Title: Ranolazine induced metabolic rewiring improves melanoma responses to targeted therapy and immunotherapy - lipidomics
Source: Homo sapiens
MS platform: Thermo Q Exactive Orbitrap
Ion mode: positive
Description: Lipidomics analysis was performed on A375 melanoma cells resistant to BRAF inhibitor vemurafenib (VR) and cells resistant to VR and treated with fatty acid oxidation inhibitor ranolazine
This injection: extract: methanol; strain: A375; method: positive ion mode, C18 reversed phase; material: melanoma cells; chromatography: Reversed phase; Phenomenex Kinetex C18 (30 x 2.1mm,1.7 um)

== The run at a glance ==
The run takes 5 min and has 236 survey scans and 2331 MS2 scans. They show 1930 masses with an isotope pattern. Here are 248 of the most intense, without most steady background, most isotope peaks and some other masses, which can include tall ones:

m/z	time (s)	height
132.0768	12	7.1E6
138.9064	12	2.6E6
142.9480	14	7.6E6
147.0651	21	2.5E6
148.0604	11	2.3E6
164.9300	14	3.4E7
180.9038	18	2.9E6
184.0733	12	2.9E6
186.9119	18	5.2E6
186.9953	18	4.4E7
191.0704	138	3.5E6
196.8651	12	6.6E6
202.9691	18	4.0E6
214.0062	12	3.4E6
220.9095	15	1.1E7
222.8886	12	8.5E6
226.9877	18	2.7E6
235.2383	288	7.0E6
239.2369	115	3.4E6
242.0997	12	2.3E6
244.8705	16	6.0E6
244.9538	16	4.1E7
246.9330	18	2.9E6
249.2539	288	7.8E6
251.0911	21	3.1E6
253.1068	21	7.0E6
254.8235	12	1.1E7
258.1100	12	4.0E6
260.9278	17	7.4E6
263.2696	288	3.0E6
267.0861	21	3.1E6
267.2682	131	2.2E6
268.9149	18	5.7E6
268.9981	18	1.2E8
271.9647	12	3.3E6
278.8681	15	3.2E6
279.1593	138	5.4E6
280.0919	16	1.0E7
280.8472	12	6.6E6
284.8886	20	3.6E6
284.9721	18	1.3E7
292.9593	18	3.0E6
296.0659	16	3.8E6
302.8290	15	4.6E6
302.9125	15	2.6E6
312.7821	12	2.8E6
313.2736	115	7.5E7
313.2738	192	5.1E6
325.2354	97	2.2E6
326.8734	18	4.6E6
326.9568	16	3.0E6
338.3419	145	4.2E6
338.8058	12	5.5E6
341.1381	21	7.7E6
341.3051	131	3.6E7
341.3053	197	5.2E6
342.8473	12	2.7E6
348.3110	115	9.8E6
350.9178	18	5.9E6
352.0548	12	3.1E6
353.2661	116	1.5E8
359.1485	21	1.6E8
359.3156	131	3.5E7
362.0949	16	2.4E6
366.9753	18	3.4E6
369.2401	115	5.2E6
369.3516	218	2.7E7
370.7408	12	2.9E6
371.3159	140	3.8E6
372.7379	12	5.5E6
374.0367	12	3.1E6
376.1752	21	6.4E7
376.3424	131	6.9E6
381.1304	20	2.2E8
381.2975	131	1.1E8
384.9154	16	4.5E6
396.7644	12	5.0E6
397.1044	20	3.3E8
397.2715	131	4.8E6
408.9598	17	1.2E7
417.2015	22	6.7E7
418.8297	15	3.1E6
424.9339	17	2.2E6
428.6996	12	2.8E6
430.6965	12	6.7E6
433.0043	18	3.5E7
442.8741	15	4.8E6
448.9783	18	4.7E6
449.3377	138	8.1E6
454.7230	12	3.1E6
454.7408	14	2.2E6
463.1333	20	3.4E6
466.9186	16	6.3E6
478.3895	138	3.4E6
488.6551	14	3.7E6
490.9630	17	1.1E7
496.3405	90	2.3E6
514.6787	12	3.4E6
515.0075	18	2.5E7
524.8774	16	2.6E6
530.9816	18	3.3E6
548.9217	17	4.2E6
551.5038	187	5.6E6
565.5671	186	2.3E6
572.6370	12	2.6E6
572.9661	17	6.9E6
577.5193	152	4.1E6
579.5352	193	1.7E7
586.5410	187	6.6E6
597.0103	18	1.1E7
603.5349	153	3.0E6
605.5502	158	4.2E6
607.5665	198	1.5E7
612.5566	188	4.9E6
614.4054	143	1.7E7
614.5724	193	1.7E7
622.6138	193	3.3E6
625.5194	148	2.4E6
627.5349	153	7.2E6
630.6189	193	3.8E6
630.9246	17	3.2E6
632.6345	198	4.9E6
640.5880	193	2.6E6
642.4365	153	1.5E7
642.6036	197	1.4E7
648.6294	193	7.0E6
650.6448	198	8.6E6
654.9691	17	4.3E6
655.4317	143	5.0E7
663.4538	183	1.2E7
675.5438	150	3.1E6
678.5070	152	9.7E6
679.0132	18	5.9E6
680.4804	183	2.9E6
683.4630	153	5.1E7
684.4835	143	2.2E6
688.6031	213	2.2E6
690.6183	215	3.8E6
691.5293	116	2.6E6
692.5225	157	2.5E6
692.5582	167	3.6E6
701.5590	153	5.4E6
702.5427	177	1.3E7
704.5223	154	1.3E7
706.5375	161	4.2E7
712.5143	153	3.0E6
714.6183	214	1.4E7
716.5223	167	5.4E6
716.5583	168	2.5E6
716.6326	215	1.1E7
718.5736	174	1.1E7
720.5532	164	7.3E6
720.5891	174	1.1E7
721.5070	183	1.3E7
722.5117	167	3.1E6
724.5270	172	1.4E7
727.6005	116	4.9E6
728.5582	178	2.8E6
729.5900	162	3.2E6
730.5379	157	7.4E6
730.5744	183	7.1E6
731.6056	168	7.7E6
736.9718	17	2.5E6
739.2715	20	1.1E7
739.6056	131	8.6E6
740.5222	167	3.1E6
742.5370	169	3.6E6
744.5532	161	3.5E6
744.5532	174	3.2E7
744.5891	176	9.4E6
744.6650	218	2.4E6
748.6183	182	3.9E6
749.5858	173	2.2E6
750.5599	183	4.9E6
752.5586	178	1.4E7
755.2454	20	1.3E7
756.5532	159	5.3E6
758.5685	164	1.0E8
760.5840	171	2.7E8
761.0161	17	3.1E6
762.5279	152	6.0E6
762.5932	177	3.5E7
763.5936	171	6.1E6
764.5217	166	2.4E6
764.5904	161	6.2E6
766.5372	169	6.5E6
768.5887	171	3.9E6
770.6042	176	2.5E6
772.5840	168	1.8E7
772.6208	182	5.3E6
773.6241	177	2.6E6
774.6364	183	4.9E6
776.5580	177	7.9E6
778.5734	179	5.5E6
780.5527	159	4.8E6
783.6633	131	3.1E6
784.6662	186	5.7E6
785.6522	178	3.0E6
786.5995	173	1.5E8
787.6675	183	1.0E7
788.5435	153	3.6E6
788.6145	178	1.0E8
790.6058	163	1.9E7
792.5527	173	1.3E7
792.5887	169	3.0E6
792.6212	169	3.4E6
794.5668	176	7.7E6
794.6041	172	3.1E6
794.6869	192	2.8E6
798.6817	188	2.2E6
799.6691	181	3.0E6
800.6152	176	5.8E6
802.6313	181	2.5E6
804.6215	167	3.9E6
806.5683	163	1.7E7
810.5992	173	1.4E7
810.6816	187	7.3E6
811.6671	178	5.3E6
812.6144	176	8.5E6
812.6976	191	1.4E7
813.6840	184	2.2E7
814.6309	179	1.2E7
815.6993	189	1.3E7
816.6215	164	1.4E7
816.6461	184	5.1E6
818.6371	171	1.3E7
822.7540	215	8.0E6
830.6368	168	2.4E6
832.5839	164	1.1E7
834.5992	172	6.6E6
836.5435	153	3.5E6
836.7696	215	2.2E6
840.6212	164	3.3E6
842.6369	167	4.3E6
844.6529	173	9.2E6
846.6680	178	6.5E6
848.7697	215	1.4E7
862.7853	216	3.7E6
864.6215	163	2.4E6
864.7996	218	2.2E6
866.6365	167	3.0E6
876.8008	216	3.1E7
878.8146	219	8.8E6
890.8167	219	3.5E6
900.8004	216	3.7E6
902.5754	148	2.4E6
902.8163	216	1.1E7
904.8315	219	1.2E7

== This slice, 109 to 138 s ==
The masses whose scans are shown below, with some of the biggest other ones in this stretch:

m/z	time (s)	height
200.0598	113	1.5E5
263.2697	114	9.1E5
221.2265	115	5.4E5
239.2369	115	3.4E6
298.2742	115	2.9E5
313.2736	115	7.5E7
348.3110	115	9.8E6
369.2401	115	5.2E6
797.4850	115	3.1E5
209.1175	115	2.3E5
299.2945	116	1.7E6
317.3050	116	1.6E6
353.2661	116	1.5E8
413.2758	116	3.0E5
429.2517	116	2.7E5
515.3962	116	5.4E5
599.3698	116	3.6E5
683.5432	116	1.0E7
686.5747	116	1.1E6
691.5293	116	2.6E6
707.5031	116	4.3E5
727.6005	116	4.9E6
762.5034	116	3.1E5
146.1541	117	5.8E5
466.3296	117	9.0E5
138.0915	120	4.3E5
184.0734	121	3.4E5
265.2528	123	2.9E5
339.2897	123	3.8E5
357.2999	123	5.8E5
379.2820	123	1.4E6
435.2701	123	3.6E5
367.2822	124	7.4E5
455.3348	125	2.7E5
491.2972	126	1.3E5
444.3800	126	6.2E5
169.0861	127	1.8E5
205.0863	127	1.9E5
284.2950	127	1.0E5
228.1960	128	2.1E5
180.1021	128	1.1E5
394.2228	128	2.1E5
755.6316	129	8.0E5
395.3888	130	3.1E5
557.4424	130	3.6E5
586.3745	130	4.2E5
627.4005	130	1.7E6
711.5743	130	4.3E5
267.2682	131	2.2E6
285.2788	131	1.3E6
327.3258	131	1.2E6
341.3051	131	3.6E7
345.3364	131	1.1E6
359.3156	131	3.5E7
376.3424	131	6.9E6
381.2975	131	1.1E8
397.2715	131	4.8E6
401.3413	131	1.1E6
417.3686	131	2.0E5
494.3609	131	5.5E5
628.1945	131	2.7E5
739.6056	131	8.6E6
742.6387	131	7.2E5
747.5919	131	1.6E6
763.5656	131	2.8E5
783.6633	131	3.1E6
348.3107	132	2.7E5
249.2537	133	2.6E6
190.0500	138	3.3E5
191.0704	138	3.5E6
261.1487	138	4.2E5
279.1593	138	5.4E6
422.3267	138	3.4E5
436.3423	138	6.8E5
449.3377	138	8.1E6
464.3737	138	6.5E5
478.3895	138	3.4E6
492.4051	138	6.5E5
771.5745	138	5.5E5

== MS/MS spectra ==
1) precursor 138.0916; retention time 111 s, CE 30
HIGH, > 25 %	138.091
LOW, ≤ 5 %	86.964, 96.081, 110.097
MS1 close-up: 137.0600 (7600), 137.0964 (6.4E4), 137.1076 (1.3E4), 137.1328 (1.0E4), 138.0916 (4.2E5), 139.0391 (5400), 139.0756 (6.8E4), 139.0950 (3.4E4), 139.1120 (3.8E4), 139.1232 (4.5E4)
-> Ion formula C8H12NO+; adduct and structure open. Confidence 0.95.
Structure candidates for C8H11NO [M+H]+, most likely first:
  0.08 1-(1-azacyclohepta-4,5-dien-1-yl)ethanone, CC(=O)N1CC=C=CCC1
  0.04 4,5-dimethyl-1,3-dihydroazepin-2-one, CC1=C(C)CC(=O)NC=C1
  0.03 6-prop-2-enyl-3,4-dihydro-1H-pyridin-2-one, C=CCC1=CCCC(=O)N1
  0.85 not listed
Fragment ions:
  96.081 C6H10N+
  110.097 C7H12N+
  138.091 C8H12NO+ (precursor)

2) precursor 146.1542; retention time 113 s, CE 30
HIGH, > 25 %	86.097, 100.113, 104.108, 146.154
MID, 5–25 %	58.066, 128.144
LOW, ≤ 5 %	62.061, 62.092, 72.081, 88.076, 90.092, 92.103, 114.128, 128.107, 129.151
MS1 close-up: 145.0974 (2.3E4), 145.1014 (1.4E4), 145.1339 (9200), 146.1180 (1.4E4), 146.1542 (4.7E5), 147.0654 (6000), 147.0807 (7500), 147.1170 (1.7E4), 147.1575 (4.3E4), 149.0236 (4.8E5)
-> Likely formula C8H19NO ([M+H]+, ion C8H20NO+). Confidence 0.90. Class: Organonitrogen compounds.
Structure candidates for C8H19NO [M+H]+, most likely first:
  0.31 N-ethyl-N-propylpropan-1-amine oxide, CCC[N+]([O-])(CC)CCC
  0.06 CCCC[N+](C)([O-])CCC (in silico)
  0.63 not listed
Fragment ions:
  58.066 C3H8N+
  62.061 C2H8NO+
  86.097 C5H12N+
  90.092 C4H12NO+
  100.113 C6H14N+
  104.108 C5H14NO+
  128.144 C8H18N+
  146.154 C8H20NO+ (precursor)

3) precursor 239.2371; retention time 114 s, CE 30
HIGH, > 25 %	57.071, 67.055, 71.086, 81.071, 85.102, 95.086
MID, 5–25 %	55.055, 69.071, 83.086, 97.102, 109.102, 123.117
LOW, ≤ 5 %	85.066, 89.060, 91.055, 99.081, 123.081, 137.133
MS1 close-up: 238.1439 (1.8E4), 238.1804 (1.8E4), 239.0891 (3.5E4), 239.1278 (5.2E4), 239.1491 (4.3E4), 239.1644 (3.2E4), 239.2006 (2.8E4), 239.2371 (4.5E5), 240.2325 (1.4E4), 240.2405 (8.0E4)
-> Ion formula C16H31O+; adduct and structure open. Confidence 1.00. Class: Fatty Acyls.
Fragment ions:
  55.055 C4H7+
  57.071 C4H9+
  67.055 C5H7+
  69.071 C5H9+
  71.086 C5H11+
  81.071 C6H9+
  83.086 C6H11+
  85.102 C6H13+
  95.086 C7H11+
  97.102 C7H13+
  109.102 C8H13+
  123.117 C9H15+

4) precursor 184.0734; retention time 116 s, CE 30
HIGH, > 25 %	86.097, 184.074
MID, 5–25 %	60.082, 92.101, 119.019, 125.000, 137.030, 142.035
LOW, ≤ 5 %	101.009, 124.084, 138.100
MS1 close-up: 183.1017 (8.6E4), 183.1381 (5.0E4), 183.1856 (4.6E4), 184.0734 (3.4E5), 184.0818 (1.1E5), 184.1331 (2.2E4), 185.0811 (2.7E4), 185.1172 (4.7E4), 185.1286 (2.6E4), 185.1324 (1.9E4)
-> Ion formula C5H15NO4P+; adduct and structure open. Confidence 1.00.
Fragment ions:
  60.082 C3H10N+
  86.097 C5H12N+
  125.000 C2H6O4P+
  184.074 C5H15NO4P+ (precursor)

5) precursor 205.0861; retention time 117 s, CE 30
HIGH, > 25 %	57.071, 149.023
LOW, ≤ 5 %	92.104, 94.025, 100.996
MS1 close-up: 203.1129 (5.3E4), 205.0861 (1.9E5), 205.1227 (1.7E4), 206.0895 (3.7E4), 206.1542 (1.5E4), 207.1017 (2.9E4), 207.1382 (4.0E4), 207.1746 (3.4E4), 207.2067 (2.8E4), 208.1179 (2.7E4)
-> Ion formula C12H13O3+; adduct and structure open. Confidence 0.92.
Fragment ions:
  57.071 C4H9+
  149.023 C8H5O3+

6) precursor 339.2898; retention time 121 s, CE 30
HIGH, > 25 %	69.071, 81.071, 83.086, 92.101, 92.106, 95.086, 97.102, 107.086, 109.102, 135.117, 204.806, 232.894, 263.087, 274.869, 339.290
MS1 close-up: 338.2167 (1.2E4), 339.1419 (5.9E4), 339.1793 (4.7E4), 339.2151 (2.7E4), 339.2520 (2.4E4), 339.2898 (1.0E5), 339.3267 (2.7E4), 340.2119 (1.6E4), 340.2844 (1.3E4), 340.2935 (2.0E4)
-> Ion formula C21H39O3+; adduct and structure open. Confidence 0.98.
Structure candidates for C21H38O3 [M+H]+, most likely first:
  0.28 Glycidyl oleate, CCCCCCCCC=CCCCCCCCC(=O)OCC1CO1
  0.72 not listed
Fragment ions:
  69.071 C5H9+
  81.071 C6H9+
  83.086 C6H11+
  95.086 C7H11+
  97.102 C7H13+
  107.086 C8H11+
  109.102 C8H13+
  135.117 C10H15+
  339.290 C21H39O3+ (precursor)

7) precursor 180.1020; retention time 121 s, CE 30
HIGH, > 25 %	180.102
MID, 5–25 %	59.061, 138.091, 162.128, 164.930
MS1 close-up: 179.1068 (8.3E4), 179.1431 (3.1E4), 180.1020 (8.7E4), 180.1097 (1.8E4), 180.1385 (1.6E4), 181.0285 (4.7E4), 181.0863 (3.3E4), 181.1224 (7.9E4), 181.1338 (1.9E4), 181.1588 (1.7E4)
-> Ion formula C10H14NO2+; adduct and structure open.

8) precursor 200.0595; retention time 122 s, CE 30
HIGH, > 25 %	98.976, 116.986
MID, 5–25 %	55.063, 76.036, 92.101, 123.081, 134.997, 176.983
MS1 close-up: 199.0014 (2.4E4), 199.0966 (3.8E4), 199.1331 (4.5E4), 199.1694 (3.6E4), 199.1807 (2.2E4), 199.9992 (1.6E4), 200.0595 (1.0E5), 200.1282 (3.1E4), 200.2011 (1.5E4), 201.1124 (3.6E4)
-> Probably not a sample metabolite as such: calcium adduct ion, CaC7H14NO3+. Confidence 0.78.

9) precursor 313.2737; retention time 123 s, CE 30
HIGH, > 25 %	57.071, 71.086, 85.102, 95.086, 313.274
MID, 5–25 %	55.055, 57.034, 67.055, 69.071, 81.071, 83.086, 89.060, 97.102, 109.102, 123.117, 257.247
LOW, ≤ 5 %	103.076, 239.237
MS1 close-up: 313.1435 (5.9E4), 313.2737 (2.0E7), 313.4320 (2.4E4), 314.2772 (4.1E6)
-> Ion formula C19H37O3+; adduct and structure open. Confidence 1.00. Class: Glycerolipids.
Fragment ions:
  55.055 C4H7+
  57.034 C3H5O+
  57.071 C4H9+
  67.055 C5H7+
  69.071 C5H9+
  71.086 C5H11+
  81.071 C6H9+
  83.086 C6H11+
  85.102 C6H13+
  95.086 C7H11+
  97.102 C7H13+
  103.076 C5H11O2+
  109.102 C8H13+
  123.117 C9H15+
  239.237 C16H31O+
  313.274 C19H37O3+ (precursor)

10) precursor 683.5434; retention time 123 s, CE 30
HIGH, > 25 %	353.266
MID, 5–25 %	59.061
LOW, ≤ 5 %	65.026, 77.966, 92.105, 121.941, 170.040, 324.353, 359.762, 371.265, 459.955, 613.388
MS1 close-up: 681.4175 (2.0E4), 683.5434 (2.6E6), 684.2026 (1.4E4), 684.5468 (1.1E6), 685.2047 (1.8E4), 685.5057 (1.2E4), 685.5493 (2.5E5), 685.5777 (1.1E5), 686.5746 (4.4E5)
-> Ion formula C38H76NaO8+; adduct and structure open. Another ion of the same compound would help confirm this.

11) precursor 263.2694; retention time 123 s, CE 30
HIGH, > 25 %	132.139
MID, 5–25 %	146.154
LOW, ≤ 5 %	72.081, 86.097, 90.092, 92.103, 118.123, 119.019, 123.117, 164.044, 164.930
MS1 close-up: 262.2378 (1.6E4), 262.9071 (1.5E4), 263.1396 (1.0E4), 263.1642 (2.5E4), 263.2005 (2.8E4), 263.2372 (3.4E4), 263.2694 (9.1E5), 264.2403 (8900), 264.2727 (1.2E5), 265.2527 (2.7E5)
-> The ion at 132.139 would be the monomer if this is a proton-bound dimer. Fragments with one fitting formula: 146.154 C8H20NO+, 132.139 C7H18NO+.

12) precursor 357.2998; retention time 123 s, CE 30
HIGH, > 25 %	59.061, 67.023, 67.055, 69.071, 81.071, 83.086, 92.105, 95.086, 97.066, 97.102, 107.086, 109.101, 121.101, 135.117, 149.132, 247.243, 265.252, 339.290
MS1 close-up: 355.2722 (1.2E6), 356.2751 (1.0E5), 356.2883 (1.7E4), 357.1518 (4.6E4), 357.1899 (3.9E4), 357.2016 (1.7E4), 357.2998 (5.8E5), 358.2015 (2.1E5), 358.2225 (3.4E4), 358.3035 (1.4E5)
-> Lipid MG 18:1 (C21H40O4, [M+H]+); chains and positions are not fixed. Confidence 0.92.
Fragment ions:
  67.055 C5H7+
  69.071 C5H9+
  81.071 C6H9+
  83.086 C6H11+
  95.086 C7H11+
  97.066 C6H9O+
  97.102 C7H13+
  107.086 C8H11+
  109.101 C8H13+
  121.101 C9H13+
  135.117 C10H15+
  247.243 C18H31+
  339.290 C21H39O3+

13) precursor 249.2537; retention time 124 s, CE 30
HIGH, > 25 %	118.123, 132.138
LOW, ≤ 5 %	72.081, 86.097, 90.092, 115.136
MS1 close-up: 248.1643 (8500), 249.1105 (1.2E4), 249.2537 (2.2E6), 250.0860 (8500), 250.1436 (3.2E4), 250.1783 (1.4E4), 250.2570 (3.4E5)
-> Fragments with one fitting formula: 132.138 C7H18NO+, 118.123 C6H16NO+.

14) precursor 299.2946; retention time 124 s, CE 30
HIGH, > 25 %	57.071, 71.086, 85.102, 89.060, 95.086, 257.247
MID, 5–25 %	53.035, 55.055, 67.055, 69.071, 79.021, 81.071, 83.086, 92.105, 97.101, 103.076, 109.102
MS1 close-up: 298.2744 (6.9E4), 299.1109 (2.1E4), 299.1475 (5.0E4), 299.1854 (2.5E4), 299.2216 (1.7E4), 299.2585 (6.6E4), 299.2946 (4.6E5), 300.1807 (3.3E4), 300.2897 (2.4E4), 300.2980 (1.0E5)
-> Likely formula C19H38O2 ([M+H]+, ion C19H39O2+). Confidence 0.94. Class: Fatty Acyls.
Fragment ions:
  55.055 C4H7+
  57.071 C4H9+
  67.055 C5H7+
  69.071 C5H9+
  71.086 C5H11+
  81.071 C6H9+
  83.086 C6H11+
  85.102 C6H13+
  95.086 C7H11+
  97.101 C7H13+
  103.076 C5H11O2+
  109.102 C8H13+

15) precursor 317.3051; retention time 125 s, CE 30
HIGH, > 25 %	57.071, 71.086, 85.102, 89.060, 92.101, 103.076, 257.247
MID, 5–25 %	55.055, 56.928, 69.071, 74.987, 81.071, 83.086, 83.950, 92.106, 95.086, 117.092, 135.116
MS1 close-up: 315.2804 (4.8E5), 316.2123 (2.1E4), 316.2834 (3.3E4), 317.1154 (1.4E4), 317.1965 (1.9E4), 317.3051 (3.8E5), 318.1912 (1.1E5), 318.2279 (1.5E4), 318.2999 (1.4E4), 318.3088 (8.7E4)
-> Best ion formula, uncertain: C19H41O3+. Confidence 0.53.
Fragment ions:
  55.055 C4H7+
  57.071 C4H9+
  69.071 C5H9+
  71.086 C5H11+
  81.071 C6H9+
  83.086 C6H11+
  85.102 C6H13+
  95.086 C7H11+
  103.076 C5H11O2+
  117.092 C6H13O2+

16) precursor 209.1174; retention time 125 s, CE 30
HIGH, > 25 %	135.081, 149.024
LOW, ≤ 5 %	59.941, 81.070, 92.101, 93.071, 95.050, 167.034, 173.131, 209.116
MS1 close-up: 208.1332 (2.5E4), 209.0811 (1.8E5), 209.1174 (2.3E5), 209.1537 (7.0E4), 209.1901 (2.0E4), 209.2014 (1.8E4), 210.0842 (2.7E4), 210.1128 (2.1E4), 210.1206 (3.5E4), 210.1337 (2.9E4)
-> Ion formula C12H17O3+; adduct and structure open. Some main peaks are unassigned, so the spectrum may be mixed. The spectrum may be mixed.

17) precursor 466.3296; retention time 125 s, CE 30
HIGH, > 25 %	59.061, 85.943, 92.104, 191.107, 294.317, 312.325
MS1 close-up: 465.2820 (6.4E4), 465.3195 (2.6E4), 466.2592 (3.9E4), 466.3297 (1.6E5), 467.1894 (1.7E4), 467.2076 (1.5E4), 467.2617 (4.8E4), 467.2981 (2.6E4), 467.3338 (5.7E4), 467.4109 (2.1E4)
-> Best ion formula, uncertain: C23H49NO6P+. This scan alone may not settle the call.

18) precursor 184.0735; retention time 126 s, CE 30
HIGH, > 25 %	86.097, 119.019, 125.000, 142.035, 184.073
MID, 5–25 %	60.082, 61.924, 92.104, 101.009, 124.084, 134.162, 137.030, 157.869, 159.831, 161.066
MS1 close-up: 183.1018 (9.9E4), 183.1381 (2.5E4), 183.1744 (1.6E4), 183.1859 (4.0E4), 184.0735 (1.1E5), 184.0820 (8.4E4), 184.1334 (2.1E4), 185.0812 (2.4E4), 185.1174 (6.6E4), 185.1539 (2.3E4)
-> Ion formula C5H15NO4P+; adduct and structure open. The spectrum may be mixed.

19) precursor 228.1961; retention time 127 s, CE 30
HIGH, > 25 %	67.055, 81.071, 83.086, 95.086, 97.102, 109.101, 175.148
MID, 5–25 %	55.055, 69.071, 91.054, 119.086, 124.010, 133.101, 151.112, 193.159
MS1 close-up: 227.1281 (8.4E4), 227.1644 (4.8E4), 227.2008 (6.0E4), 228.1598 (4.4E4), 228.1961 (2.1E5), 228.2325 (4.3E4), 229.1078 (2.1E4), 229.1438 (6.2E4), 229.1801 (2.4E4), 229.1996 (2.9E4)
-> Ion formula C13H26NO2+; adduct and structure open. Confidence 1.00.
Fragment ions:
  55.055 C4H7+
  67.055 C5H7+
  69.071 C5H9+
  81.071 C6H9+
  83.086 C6H11+
  91.054 C7H7+
  95.086 C7H11+
  97.102 C7H13+
  109.101 C8H13+
  119.086 C9H11+
  133.101 C10H13+
  151.112 C10H15O+
  175.148 C13H19+
  193.159 C13H21O+

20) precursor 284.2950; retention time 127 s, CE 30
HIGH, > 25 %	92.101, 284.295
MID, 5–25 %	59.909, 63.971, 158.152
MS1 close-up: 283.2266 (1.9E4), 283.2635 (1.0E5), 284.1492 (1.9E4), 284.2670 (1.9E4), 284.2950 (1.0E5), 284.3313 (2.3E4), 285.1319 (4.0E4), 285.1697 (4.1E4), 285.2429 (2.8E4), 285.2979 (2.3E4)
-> Best ion formula, uncertain: C18H38NO+. The spectrum may be mixed.

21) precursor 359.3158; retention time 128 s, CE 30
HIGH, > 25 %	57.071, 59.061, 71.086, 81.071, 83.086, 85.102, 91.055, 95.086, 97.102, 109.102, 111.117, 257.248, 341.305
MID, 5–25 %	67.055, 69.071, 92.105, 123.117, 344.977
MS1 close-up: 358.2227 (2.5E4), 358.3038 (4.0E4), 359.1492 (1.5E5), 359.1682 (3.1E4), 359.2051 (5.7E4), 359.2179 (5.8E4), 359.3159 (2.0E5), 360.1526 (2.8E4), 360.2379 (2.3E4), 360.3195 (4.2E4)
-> Probably MG 18:0, C21H42O4, as [M+H]+. Confidence 0.73. The spectrum may be mixed.
Fragment ions:
  57.071 C4H9+
  67.055 C5H7+
  69.071 C5H9+
  71.086 C5H11+
  81.071 C6H9+
  83.086 C6H11+
  85.102 C6H13+
  91.055 C7H7+
  95.086 C7H11+
  97.102 C7H13+
  109.102 C8H13+
  111.117 C8H15+
  123.117 C9H15+
  257.248 C16H33O2+

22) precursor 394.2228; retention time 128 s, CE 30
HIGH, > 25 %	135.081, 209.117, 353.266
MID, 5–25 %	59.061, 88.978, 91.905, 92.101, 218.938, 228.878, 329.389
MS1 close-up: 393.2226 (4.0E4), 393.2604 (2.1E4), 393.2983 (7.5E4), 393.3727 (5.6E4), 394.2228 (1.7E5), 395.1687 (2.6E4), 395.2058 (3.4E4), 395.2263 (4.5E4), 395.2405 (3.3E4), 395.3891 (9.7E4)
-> Ion formula C21H32NO6+; adduct and structure open. This scan alone may not settle the call. Some main peaks are unassigned, so the spectrum may be mixed.

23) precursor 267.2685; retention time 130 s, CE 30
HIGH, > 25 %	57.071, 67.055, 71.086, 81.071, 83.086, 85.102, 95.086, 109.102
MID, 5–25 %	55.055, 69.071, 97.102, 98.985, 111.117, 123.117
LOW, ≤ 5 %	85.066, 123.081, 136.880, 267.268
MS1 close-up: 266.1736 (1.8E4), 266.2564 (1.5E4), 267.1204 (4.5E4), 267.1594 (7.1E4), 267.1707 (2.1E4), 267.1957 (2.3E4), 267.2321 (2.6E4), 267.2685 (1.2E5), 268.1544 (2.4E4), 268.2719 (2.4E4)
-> Ion formula C18H35O+; adduct and structure open. Confidence 1.00. Class: Fatty Acyls.
Fragment ions:
  55.055 C4H7+
  57.071 C4H9+
  67.055 C5H7+
  69.071 C5H9+
  71.086 C5H11+
  81.071 C6H9+
  83.086 C6H11+
  85.066 C5H9O+
  85.102 C6H13+
  95.086 C7H11+
  97.102 C7H13+
  109.102 C8H13+
  111.117 C8H15+
  123.117 C9H15+
  267.268 C18H35O+ (precursor)

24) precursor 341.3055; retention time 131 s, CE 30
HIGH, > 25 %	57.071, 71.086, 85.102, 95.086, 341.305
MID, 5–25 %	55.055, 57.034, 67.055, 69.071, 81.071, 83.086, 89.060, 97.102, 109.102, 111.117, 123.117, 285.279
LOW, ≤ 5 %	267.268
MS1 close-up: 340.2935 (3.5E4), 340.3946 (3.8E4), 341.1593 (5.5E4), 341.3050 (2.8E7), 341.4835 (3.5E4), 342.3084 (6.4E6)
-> Appears at about the same time as scan 21, and the two masses fit one molecule, C21H42O4, as [M+H]+ there and [M+H-H2O]+ here. That would make the ion C21H41O3+.
Fragment ions:
  55.055 C4H7+
  57.034 C3H5O+
  57.071 C4H9+
  67.055 C5H7+
  69.071 C5H9+
  71.086 C5H11+
  81.071 C6H9+
  83.086 C6H11+
  85.102 C6H13+
  95.086 C7H11+
  97.102 C7H13+
  109.102 C8H13+
  111.117 C8H15+
  123.117 C9H15+
  285.279 C18H37O2+
  341.305 C21H41O3+ (precursor)

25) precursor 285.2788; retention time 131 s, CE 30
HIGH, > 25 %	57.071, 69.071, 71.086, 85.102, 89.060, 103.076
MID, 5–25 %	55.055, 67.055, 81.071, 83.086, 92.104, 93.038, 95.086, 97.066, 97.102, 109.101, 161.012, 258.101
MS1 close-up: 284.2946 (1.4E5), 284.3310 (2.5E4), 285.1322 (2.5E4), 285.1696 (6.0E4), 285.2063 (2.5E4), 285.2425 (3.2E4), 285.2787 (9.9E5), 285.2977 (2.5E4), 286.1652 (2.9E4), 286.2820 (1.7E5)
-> Ion formula C18H37O2+; adduct and structure open. Confidence 1.00. Class: Fatty Acyls.
Fragment ions:
  55.055 C4H7+
  57.071 C4H9+
  67.055 C5H7+
  69.071 C5H9+
  71.086 C5H11+
  81.071 C6H9+
  83.086 C6H11+
  85.102 C6H13+
  95.086 C7H11+
  97.066 C6H9O+
  97.102 C7H13+
  103.076 C5H11O2+
  109.101 C8H13+

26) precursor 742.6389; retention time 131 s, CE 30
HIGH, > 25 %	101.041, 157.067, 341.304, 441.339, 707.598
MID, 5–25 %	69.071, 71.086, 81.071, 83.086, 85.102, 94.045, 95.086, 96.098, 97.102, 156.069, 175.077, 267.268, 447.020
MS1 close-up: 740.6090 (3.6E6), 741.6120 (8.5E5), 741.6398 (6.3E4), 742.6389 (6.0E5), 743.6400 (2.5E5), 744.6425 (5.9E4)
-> Fragments with one fitting formula: 97.102 C7H13+, 95.086 C7H11+, 85.102 C6H13+, 83.086 C6H11+, 81.071 C6H9+, 71.086 C5H11+, 69.071 C5H9+.

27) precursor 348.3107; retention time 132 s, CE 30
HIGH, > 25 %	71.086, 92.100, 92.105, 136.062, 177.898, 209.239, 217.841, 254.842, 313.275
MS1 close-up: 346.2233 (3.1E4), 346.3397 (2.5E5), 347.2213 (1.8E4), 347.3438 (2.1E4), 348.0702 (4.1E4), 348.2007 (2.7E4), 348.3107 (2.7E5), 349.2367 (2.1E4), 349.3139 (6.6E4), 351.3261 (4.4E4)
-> Best ion formula, uncertain: C19H42NO4+. Some main peaks are unassigned, so the spectrum may be mixed.

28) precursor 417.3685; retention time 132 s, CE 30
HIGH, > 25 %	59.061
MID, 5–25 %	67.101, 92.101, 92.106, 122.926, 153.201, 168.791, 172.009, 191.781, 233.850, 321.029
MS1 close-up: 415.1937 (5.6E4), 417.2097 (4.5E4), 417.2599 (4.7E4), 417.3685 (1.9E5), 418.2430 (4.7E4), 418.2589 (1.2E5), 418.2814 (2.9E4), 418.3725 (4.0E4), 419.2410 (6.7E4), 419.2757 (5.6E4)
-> Ion formula C23H49N2O4+; adduct and structure open. Another ion of the same compound would help confirm this. Confidence 0.96.
Fragment ions:
  59.061 C2H7N2+

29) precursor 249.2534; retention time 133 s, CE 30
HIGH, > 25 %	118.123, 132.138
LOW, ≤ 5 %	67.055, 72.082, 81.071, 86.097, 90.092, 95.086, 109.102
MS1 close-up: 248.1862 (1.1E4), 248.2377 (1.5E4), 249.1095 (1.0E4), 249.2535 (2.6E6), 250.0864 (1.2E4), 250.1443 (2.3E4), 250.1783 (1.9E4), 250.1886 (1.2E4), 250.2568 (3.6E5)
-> Fragments with one fitting formula: 132.138 C7H18NO+, 118.123 C6H16NO+.

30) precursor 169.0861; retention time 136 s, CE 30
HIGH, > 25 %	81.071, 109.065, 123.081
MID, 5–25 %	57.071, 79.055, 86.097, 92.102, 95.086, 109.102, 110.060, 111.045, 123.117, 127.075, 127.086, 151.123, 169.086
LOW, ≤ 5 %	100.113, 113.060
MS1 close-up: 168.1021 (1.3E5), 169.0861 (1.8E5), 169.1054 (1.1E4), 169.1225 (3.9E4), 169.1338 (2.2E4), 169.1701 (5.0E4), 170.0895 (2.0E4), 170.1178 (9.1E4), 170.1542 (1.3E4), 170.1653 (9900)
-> Ion formula C9H13O3+; adduct and structure open. Confidence 1.00.
Fragment ions:
  57.071 C4H9+
  79.055 C6H7+
  81.071 C6H9+
  95.086 C7H11+
  109.065 C7H9O+
  111.045 C6H7O2+
  113.060 C6H9O2+
  123.081 C8H11O+
  127.075 C7H11O2+
  169.086 C9H13O3+ (precursor)

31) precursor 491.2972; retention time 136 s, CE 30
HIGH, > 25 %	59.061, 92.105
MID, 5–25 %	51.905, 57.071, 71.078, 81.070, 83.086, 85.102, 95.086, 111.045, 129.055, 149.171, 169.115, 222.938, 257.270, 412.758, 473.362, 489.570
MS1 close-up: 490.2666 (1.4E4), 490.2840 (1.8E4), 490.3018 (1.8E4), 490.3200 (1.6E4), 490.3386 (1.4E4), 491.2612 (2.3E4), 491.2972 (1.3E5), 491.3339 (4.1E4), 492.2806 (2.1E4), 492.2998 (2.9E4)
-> Fragments with one fitting formula: 129.055 C6H9O3+, 111.045 C6H7O2+, 95.086 C7H11+, 85.102 C6H13+, 83.086 C6H11+, 81.070 C6H9+, 59.061 C2H7N2+, 57.071 C4H9+.

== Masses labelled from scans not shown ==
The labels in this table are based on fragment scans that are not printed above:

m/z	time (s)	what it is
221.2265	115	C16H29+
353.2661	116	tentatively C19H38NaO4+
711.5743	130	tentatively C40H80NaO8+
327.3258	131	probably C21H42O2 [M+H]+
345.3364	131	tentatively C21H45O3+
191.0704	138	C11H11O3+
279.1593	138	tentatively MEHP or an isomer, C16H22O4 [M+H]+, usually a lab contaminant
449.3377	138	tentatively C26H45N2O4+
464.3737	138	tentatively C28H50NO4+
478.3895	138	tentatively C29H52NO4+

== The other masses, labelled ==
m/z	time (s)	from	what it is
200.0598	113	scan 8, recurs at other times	probably a calcium adduct ion (perhaps background, or a peak's tail)
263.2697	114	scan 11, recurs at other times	unlabelled (perhaps background, or a peak's tail)
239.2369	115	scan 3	C16H31O+
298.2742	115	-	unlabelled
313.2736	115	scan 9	C19H37O3+
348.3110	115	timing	probably [M+NH4]+ of the molecule that gives 353.2661 (tentatively C19H38O4)
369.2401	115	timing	probably [M+K]+ of the molecule that gives 353.2661 (tentatively C19H38O4)
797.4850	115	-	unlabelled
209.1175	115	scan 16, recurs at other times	probably C12H17O3+ (the spectrum may be mixed) (perhaps background, or a peak's tail)
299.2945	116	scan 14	probably C19H38O2 [M+H]+
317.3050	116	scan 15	tentatively C19H41O3+
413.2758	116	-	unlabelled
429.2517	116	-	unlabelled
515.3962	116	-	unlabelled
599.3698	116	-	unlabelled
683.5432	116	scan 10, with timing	probably [2M+Na]+ of the molecule that gives 353.2661 (tentatively C19H38O4)
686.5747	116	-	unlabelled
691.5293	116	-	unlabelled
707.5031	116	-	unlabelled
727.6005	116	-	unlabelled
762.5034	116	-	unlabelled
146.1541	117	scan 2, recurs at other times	probably C8H19NO [M+H]+ (perhaps background, or a peak's tail)
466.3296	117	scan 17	tentatively C23H49NO6P+
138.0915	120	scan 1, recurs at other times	C8H12NO+ (perhaps background, or a peak's tail)
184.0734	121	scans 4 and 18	C5H15NO4P+
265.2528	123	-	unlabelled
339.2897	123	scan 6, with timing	probably [M+H-H2O]+ of the molecule that gives 357.2999 (MG 18:1)
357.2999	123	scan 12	MG 18:1, C21H40O4 [M+H]+
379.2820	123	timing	probably [M+Na]+ of the molecule that gives 357.2999 (MG 18:1)
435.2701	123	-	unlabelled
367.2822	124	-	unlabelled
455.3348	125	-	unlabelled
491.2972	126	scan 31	unlabelled
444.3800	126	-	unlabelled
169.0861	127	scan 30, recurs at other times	C9H13O3+ (perhaps background, or a peak's tail)
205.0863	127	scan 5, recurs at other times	C12H13O3+ (perhaps background, or a peak's tail)
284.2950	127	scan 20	tentatively C18H38NO+ (the spectrum may be mixed)
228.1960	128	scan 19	C13H26NO2+
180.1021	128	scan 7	probably C10H14NO2+
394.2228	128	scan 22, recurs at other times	probably C21H32NO6+ (the spectrum may be mixed) (perhaps background, or a peak's tail)
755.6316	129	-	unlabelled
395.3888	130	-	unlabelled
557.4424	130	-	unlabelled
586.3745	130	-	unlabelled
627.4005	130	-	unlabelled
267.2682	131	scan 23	C18H35O+
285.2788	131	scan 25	C18H37O2+
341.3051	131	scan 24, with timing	probably [M+H-H2O]+ of the molecule that gives 359.3156 (likely MG 18:0)
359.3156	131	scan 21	likely MG 18:0, C21H42O4 [M+H]+ (the spectrum may be mixed)
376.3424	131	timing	probably [M+NH4]+ of the molecule that gives 359.3156 (likely MG 18:0)
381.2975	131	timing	probably [M+Na]+ of the molecule that gives 359.3156 (likely MG 18:0)
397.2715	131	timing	probably [M+K]+ of the molecule that gives 359.3156 (likely MG 18:0)
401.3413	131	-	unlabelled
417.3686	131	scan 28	probably C23H49N2O4+
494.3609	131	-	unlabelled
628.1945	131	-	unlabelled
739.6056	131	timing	probably [2M+Na]+ of the molecule that gives 359.3156 (likely MG 18:0)
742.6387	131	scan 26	unlabelled
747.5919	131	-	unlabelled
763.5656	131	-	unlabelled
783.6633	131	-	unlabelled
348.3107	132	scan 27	tentatively C19H42NO4+ (the spectrum may be mixed)
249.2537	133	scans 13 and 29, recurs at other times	unlabelled (perhaps background, or a peak's tail)
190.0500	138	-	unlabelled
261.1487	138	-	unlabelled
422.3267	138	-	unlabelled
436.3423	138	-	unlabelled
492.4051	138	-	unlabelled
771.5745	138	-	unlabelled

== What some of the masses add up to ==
- At 116 s, 4 masses probably come from one molecule, C19H38O4: 353.2661 [M+Na]+, 348.3110 [M+NH4]+, 369.2401 [M+K]+ and 683.5432 [2M+Na]+.
- At 123 s, 3 masses probably come from one molecule, MG 18:1 (C21H40O4): 357.2999 [M+H]+, 379.2820 [M+Na]+ and 339.2897 [M+H-H2O]+.
- At 131 s, 6 masses probably come from one molecule, likely MG 18:0 (C21H42O4): 359.3156 [M+H]+, 381.2975 [M+Na]+, 376.3424 [M+NH4]+, 397.2715 [M+K]+, 341.3051 [M+H-H2O]+ and 739.6056 [2M+Na]+.